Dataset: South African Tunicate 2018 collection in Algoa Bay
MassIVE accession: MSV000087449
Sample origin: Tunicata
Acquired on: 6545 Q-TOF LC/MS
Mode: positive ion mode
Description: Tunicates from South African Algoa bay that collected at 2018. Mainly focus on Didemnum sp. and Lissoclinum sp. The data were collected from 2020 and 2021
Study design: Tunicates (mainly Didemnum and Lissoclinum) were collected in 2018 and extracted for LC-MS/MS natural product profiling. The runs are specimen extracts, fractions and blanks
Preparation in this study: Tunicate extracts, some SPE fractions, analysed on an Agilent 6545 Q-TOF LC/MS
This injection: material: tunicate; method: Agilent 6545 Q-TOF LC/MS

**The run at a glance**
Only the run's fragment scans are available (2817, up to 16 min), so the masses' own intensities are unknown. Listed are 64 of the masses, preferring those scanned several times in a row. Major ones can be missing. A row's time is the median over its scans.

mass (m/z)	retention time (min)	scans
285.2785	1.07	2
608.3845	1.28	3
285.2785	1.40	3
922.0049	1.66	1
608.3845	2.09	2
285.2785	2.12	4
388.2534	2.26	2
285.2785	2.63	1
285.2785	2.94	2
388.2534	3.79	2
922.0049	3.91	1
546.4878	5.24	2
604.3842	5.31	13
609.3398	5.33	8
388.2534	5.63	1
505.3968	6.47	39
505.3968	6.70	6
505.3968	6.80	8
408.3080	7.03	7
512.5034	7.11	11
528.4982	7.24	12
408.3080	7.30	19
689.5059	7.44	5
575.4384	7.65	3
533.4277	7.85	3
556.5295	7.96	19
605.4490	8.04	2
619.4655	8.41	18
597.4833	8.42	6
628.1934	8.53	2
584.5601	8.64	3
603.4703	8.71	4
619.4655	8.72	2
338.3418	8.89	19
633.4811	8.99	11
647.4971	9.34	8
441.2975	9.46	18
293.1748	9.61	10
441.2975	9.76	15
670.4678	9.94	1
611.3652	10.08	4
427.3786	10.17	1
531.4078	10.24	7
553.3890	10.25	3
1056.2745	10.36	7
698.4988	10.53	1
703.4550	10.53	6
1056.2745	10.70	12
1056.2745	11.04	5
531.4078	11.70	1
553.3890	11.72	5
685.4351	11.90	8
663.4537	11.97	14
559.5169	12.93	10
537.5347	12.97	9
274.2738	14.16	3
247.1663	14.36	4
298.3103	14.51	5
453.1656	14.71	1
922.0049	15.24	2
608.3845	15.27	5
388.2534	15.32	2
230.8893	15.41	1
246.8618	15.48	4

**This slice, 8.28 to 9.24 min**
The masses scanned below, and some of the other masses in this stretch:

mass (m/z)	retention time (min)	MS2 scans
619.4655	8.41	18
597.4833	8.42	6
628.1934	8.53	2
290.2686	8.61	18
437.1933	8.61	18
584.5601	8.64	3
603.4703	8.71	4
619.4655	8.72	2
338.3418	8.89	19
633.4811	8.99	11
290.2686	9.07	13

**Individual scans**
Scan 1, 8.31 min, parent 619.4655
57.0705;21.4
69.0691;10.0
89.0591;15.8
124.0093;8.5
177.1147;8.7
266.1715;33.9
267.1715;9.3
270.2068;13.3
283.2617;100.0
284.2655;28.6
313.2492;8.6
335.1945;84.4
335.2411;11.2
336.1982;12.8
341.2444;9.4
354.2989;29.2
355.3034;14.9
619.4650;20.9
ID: Ion C34H64N2NaO6+, likely [M+Na]+ of C34H64N2O6; structure open.
Peaks:
- m/z 619.4650 C34H64N2NaO6+ (precursor)
- m/z 335.2411 C17H35O6+
- m/z 283.2617 C18H35O2+
- m/z 270.2068 C15H28NO3+
- m/z 266.1715 C13H25NNaO3+
- m/z 69.0691 C5H9+
- m/z 57.0705 C4H9+

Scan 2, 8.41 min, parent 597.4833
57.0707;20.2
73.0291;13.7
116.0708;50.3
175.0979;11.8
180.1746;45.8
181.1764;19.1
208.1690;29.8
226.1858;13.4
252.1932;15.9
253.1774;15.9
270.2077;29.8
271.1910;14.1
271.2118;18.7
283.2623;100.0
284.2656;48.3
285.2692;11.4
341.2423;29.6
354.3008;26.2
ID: Elutes with scan 1, and the two masses fit one molecule, C34H64N2O6, as [M+Na]+ there and [M+H]+ here. So this ion is probably C34H65N2O6+.
Peaks:
- m/z 354.3008 C21H40NO3+
- m/z 341.2423 C18H33N2O4+
- m/z 283.2623 C18H35O2+
- m/z 271.1910 C15H27O4+
- m/z 270.2077 C15H28NO3+
- m/z 208.1690 C13H22NO+
- m/z 180.1746 C12H22N+
- m/z 116.0708 C5H10NO2+
- m/z 73.0291 C3H5O2+
- m/z 57.0707 C4H9+

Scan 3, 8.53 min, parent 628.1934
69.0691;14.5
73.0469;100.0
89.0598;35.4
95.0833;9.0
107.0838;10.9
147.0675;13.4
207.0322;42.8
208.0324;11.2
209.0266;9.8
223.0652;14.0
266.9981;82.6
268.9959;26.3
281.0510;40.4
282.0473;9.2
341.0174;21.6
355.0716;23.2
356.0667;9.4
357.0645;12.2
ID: Fragments with one fitting formula: 89.0598 C4H9O2+, 69.0691 C5H9+.

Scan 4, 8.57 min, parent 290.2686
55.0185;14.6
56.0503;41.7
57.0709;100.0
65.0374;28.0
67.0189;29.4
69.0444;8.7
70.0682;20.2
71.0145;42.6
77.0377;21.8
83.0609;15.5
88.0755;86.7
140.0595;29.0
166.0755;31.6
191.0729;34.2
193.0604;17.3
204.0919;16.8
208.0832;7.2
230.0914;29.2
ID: Ion formula probably C16H36NO3+. This scan alone may not settle the call.

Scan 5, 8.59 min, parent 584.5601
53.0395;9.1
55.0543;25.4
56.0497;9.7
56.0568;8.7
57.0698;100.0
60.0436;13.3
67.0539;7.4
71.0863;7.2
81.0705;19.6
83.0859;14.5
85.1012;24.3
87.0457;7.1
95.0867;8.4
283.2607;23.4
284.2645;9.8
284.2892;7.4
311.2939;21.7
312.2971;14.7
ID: Ion C36H74NO4+, likely [M+NH4]+ of C36H70O4; structure open.
Peaks:
- m/z 311.2939 C20H39O2+
- m/z 85.1012 C6H13+
- m/z 83.0859 C6H11+
- m/z 81.0705 C6H9+
- m/z 71.0863 C5H11+
- m/z 67.0539 C5H7+
- m/z 57.0698 C4H9+
- m/z 55.0543 C4H7+
- m/z 53.0395 C4H5+

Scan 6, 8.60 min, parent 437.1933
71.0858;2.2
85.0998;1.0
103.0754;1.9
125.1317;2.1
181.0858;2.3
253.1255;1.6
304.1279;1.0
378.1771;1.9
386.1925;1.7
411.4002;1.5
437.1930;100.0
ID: Ion formula probably C24H30NaO6+. This scan alone may not settle the call.
Peaks:
- m/z 437.1930 C24H30NaO6+ (precursor)
- m/z 304.1279 C15H21NaO5+•
- m/z 181.0858 C10H13O3+
- m/z 125.1317 C9H17+
- m/z 103.0754 C5H11O2+
- m/z 71.0858 C5H11+

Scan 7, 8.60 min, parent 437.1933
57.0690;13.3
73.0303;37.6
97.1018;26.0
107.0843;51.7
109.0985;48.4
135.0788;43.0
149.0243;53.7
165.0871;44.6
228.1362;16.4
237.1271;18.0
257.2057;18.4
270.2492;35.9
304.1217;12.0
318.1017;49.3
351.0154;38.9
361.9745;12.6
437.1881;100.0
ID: Fragments with one fitting formula: 97.1018 C7H13+, 57.0690 C4H9+.

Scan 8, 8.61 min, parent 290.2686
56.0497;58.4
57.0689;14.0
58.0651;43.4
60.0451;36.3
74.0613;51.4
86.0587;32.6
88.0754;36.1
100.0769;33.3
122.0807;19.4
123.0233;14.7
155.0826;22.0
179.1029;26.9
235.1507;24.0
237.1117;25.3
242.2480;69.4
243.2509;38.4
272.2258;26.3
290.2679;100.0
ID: Ion C16H36NO3+, likely [M+H]+ of C16H35NO3; structure open.

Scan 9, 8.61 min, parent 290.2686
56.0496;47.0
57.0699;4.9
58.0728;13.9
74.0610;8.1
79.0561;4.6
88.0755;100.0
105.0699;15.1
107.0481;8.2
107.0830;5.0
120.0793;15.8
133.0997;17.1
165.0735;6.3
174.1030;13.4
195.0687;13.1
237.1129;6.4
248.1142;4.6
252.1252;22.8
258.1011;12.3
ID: Ion formula probably C16H36NO3+.
Peaks:
- m/z 105.0699 C8H9+
- m/z 88.0755 C4H10NO+
- m/z 74.0610 C3H8NO+
- m/z 57.0699 C4H9+
- m/z 56.0496 C3H6N+

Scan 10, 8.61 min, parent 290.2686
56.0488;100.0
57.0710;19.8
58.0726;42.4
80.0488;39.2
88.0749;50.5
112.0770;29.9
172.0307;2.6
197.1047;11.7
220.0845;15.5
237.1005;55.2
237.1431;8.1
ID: Ion formula probably C16H36NO3+. This scan alone may not settle the call.
Chance of each structure for C16H32O3 [M+NH4]+:
- 16-hydroxypalmitic acid, O=C(O)CCCCCCCCCCCCCCCO, p=0.24
- hydroxyhexadecanoate, CCCCCCCCCCCCCCC(O)C(=O)O, p=0.03
- none of these, p=0.73
Peaks:
- m/z 88.0749 C4H10NO+
- m/z 80.0488 C5H6N+
- m/z 56.0488 C3H6N+

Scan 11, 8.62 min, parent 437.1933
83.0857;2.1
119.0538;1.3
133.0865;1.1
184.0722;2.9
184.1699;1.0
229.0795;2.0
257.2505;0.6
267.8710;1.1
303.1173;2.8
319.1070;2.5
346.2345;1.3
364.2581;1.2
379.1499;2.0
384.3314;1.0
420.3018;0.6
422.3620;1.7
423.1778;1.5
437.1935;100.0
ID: Fragments with one fitting formula: 133.0865 C6H13O3+, 83.0857 C6H11+.

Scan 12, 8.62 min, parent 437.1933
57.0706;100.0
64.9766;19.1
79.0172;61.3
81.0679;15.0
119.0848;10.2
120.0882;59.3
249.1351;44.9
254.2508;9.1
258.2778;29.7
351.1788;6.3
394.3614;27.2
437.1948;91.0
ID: Tentatively Eplerenone, COC(=O)C1CC2=CC(=O)CCC2(C)C23OC2CC2(C)C(CCC24CCC(=O)O4)C13 (C24H30O6, [M+Na]+). This scan alone may not settle the call.
Chance of each structure for C24H30O6 [M+Na]+:
- Eplerenone, COC(=O)C1CC2=CC(=O)CCC2(C)C23OC2CC2(C)C(CCC24CCC(=O)O4)C13, p=0.57
- none of these, p=0.43
Peaks:
- m/z 437.1948 C24H30NaO6+ (precursor)
- m/z 119.0848 C9H11+
- m/z 79.0172 C5H3O+
- m/z 57.0706 C4H9+

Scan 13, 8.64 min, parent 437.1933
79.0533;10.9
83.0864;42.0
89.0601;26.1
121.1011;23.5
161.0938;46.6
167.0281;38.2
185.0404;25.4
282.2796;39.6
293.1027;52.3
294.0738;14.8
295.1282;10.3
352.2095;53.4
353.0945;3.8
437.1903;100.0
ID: Ion formula probably C24H30NaO6+. This scan alone may not settle the call.
Peaks:
- m/z 437.1903 C24H30NaO6+ (precursor)
- m/z 293.1027 C15H17O6+ (loss of C9H13Na)
- m/z 161.0938 C9H14NaO+
- m/z 121.1011 C9H13+
- m/z 83.0864 C6H11+
- m/z 79.0533 C6H7+

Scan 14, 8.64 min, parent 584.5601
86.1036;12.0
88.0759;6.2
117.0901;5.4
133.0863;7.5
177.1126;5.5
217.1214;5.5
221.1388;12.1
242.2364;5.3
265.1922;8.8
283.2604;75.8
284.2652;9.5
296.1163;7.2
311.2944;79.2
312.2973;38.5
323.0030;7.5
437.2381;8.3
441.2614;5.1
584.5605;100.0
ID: Ion formula probably C36H74NO4+.

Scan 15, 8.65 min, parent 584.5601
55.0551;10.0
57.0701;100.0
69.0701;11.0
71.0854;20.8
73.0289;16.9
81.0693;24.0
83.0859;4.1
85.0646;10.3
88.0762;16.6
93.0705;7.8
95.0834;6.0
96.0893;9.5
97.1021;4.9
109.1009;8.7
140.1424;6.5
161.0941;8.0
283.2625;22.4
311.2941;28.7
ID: Ion C36H74NO4+, likely [M+NH4]+ of C36H70O4; structure open.
Peaks:
- m/z 311.2941 C20H39O2+
- m/z 283.2625 C18H35O2+
- m/z 109.1009 C8H13+
- m/z 97.1021 C7H13+
- m/z 93.0705 C7H9+
- m/z 85.0646 C5H9O+
- m/z 83.0859 C6H11+
- m/z 81.0693 C6H9+
- m/z 73.0289 C3H5O2+
- m/z 71.0854 C5H11+
- m/z 69.0701 C5H9+
- m/z 57.0701 C4H9+
- m/z 55.0551 C4H7+

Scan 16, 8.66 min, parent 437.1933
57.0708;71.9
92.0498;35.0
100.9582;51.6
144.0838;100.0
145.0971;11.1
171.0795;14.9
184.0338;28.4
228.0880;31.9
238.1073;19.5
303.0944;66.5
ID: Ion formula probably C24H30NaO6+. This scan alone may not settle the call. Some main peaks are unassigned, so the spectrum may be mixed.

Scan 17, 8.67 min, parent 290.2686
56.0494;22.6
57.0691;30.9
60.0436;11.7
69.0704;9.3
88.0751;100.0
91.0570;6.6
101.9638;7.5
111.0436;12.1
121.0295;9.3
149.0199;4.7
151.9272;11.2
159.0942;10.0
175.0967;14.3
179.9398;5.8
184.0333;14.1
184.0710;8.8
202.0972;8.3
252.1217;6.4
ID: Ion C16H36NO3+, likely [M+H]+ of C16H35NO3; structure open.
Chance of each structure for C16H32O3 [M+NH4]+:
- hexadecaneperoxoic acid, CCCCCCCCCCCCCCCC(=O)OO, p=0.11
- hydroxyhexadecanoate, CCCCCCCCCCCCCCC(O)C(=O)O, p=0.06
- none of these, p=0.83
Peaks:
- m/z 88.0751 C4H10NO+
- m/z 69.0704 C5H9+
- m/z 60.0436 C2H6NO+
- m/z 57.0691 C4H9+
- m/z 56.0494 C3H6N+

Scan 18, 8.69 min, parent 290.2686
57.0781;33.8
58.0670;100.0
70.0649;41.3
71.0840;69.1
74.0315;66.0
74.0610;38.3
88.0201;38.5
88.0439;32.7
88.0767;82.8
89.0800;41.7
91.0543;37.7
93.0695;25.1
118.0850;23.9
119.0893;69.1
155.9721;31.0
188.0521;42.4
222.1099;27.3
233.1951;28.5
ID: Ion formula probably C16H36NO3+. This scan alone may not settle the call. Some main peaks are unassigned, so the spectrum may be mixed.

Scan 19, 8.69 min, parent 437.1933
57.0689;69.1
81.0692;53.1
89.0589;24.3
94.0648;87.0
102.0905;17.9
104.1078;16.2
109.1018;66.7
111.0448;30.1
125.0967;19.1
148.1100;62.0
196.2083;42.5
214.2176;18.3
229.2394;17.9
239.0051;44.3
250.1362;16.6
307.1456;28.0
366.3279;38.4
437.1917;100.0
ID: Ion formula probably C24H30NaO6+. This scan alone may not settle the call.
Peaks:
- m/z 437.1917 C24H30NaO6+ (precursor)
- m/z 250.1362 C18H18O+•
- m/z 125.0967 C8H13O+
- m/z 111.0448 C6H7O2+
- m/z 109.1018 C8H13+
- m/z 81.0692 C6H9+
- m/z 57.0689 C4H9+

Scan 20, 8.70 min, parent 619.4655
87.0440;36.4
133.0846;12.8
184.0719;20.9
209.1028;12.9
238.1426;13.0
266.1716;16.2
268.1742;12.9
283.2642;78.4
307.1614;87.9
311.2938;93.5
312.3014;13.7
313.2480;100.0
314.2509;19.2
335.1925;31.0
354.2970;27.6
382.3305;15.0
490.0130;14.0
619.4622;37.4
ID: Fragments with one fitting formula: 87.0440 C4H7O2+.

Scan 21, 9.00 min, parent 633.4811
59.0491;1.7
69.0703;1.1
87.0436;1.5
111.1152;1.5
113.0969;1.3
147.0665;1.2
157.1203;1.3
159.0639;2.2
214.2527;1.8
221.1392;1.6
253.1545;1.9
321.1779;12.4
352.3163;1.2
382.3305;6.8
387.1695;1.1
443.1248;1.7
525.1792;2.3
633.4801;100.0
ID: Fragments with one fitting formula: 113.0969 C7H13O+, 87.0436 C4H7O2+, 69.0703 C5H9+, 59.0491 C3H7O+.

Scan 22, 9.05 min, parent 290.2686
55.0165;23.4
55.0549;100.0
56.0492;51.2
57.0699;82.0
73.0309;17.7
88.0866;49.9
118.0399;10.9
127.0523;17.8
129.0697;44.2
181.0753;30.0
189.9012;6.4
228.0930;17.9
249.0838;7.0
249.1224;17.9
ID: Ion C16H36NO3+, likely [M+H]+ of C16H35NO3; structure open.
Chance of each structure for C16H32O3 [M+NH4]+:
- hydroxyhexadecanoate, CCCCCCCCCCCCCCC(O)C(=O)O, p=0.17
- 3-hydroxybutyl dodecanoate, CCCCCCCCCCCC(=O)OCCC(C)O, p=0.07
- none of these, p=0.76
Peaks:
- m/z 57.0699 C4H9+
- m/z 56.0492 C3H6N+
- m/z 55.0549 C4H7+

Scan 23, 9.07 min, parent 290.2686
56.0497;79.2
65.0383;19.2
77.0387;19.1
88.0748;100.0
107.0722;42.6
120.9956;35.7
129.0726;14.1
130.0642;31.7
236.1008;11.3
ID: Ion formula probably C16H36NO3+.
Peaks:
- m/z 88.0748 C4H10NO+
- m/z 77.0387 C6H5+
- m/z 65.0383 C5H5+
- m/z 56.0497 C3H6N+

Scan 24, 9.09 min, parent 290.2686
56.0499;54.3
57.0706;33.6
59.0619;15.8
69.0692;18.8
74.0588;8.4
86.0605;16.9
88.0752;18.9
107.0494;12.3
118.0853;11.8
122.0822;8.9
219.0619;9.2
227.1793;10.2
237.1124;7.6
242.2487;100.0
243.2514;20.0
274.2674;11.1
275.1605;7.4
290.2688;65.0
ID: Ion formula probably C16H36NO3+.
Peaks:
- m/z 290.2688 C16H36NO3+ (precursor)
- m/z 242.2487 C15H32NO+ (loss of CH4O2)
- m/z 118.0853 C5H12NO2+ (loss of C11H24O)
- m/z 88.0752 C4H10NO+
- m/z 86.0605 C4H8NO+
- m/z 69.0692 C5H9+
- m/z 57.0706 C4H9+
- m/z 56.0499 C3H6N+

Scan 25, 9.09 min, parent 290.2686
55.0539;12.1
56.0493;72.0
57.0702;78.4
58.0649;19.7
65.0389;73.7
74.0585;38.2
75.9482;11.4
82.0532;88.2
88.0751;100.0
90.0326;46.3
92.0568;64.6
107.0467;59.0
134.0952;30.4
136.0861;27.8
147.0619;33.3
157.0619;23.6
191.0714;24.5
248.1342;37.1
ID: Ion formula probably C16H36NO3+.

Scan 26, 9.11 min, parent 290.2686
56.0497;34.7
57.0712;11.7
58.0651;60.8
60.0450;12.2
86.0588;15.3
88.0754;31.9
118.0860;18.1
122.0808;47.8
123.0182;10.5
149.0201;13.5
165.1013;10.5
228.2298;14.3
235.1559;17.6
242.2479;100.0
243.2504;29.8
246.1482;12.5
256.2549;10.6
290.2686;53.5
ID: [M+H]+ of C16H35NO3; a weak lead is N,N-bis(2-hydroxyethyl)dodecan-1-amine oxide, CCCCCCCCCCCC[N+]([O-])(CCO)CCO or something close to it. Likely class: Organonitrogen compounds.
Chance of each structure for C16H35NO3 [M+H]+:
- N,N-bis(2-hydroxyethyl)dodecan-1-amine oxide, CCCCCCCCCCCC[N+]([O-])(CCO)CCO, p=0.29
- none of these, p=0.71
Peaks:
- m/z 290.2686 C16H36NO3+ (precursor)
- m/z 242.2479 C15H32NO+ (loss of CH4O2)
- m/z 122.0808 C4H12NO3+ (loss of C12H24)
- m/z 118.0860 C5H12NO2+ (loss of C11H24O)
- m/z 88.0754 C4H10NO+
- m/z 60.0450 C2H6NO+
- m/z 58.0651 C3H8N+
- m/z 56.0497 C3H6N+

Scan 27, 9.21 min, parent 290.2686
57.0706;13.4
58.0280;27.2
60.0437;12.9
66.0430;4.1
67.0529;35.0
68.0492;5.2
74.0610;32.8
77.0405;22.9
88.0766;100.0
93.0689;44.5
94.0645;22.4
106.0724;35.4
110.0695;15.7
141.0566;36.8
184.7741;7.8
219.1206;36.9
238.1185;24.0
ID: Ion C16H36NO3+, likely [M+H]+ of C16H35NO3; structure open. Likely class: Organonitrogen compounds. This scan alone may not settle the call.
Chance of each structure for C16H35NO3 [M+H]+:
- N,N-bis(2-hydroxyethyl)dodecan-1-amine oxide, CCCCCCCCCCCC[N+]([O-])(CCO)CCO, p=0.44
- none of these, p=0.56
Peaks:
- m/z 94.0645 C6H8N+
- m/z 93.0689 C7H9+
- m/z 88.0766 C4H10NO+
- m/z 74.0610 C3H8NO+
- m/z 68.0492 C4H6N+
- m/z 60.0437 C2H6NO+
- m/z 58.0280 C2H4NO+
- m/z 57.0706 C4H9+

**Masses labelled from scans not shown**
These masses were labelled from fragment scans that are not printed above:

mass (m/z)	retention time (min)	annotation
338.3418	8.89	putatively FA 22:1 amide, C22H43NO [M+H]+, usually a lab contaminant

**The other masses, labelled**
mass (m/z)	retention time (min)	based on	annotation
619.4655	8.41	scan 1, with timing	probably [M+Na]+ of the molecule that gives 597.4833 (C34H64N2O6)
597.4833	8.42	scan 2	probably C34H64N2O6 [M+H]+
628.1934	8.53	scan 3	no label
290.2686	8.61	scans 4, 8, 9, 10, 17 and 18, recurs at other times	probably C16H35NO3 [M+H]+ (perhaps background, or a peak's tail)
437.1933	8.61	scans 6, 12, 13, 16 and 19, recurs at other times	tentatively Eplerenone, C24H30O6 [M+Na]+ (perhaps background, or a peak's tail)
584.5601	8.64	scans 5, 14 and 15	probably C36H70O4 [M+NH4]+
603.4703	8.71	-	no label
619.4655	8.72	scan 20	no label
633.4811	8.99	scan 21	no label
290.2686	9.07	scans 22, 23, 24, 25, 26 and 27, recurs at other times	tentatively N,N-bis(2-hydroxyethyl)dodecan-1-amine oxide or an isomer, C16H35NO3 [M+H]+, usually a lab contaminant (perhaps background, or a peak's tail)

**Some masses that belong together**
- At 8.42 min, 2 masses probably come from one molecule, C34H64N2O6: 597.4833 [M+H]+ and 619.4655 [M+Na]+.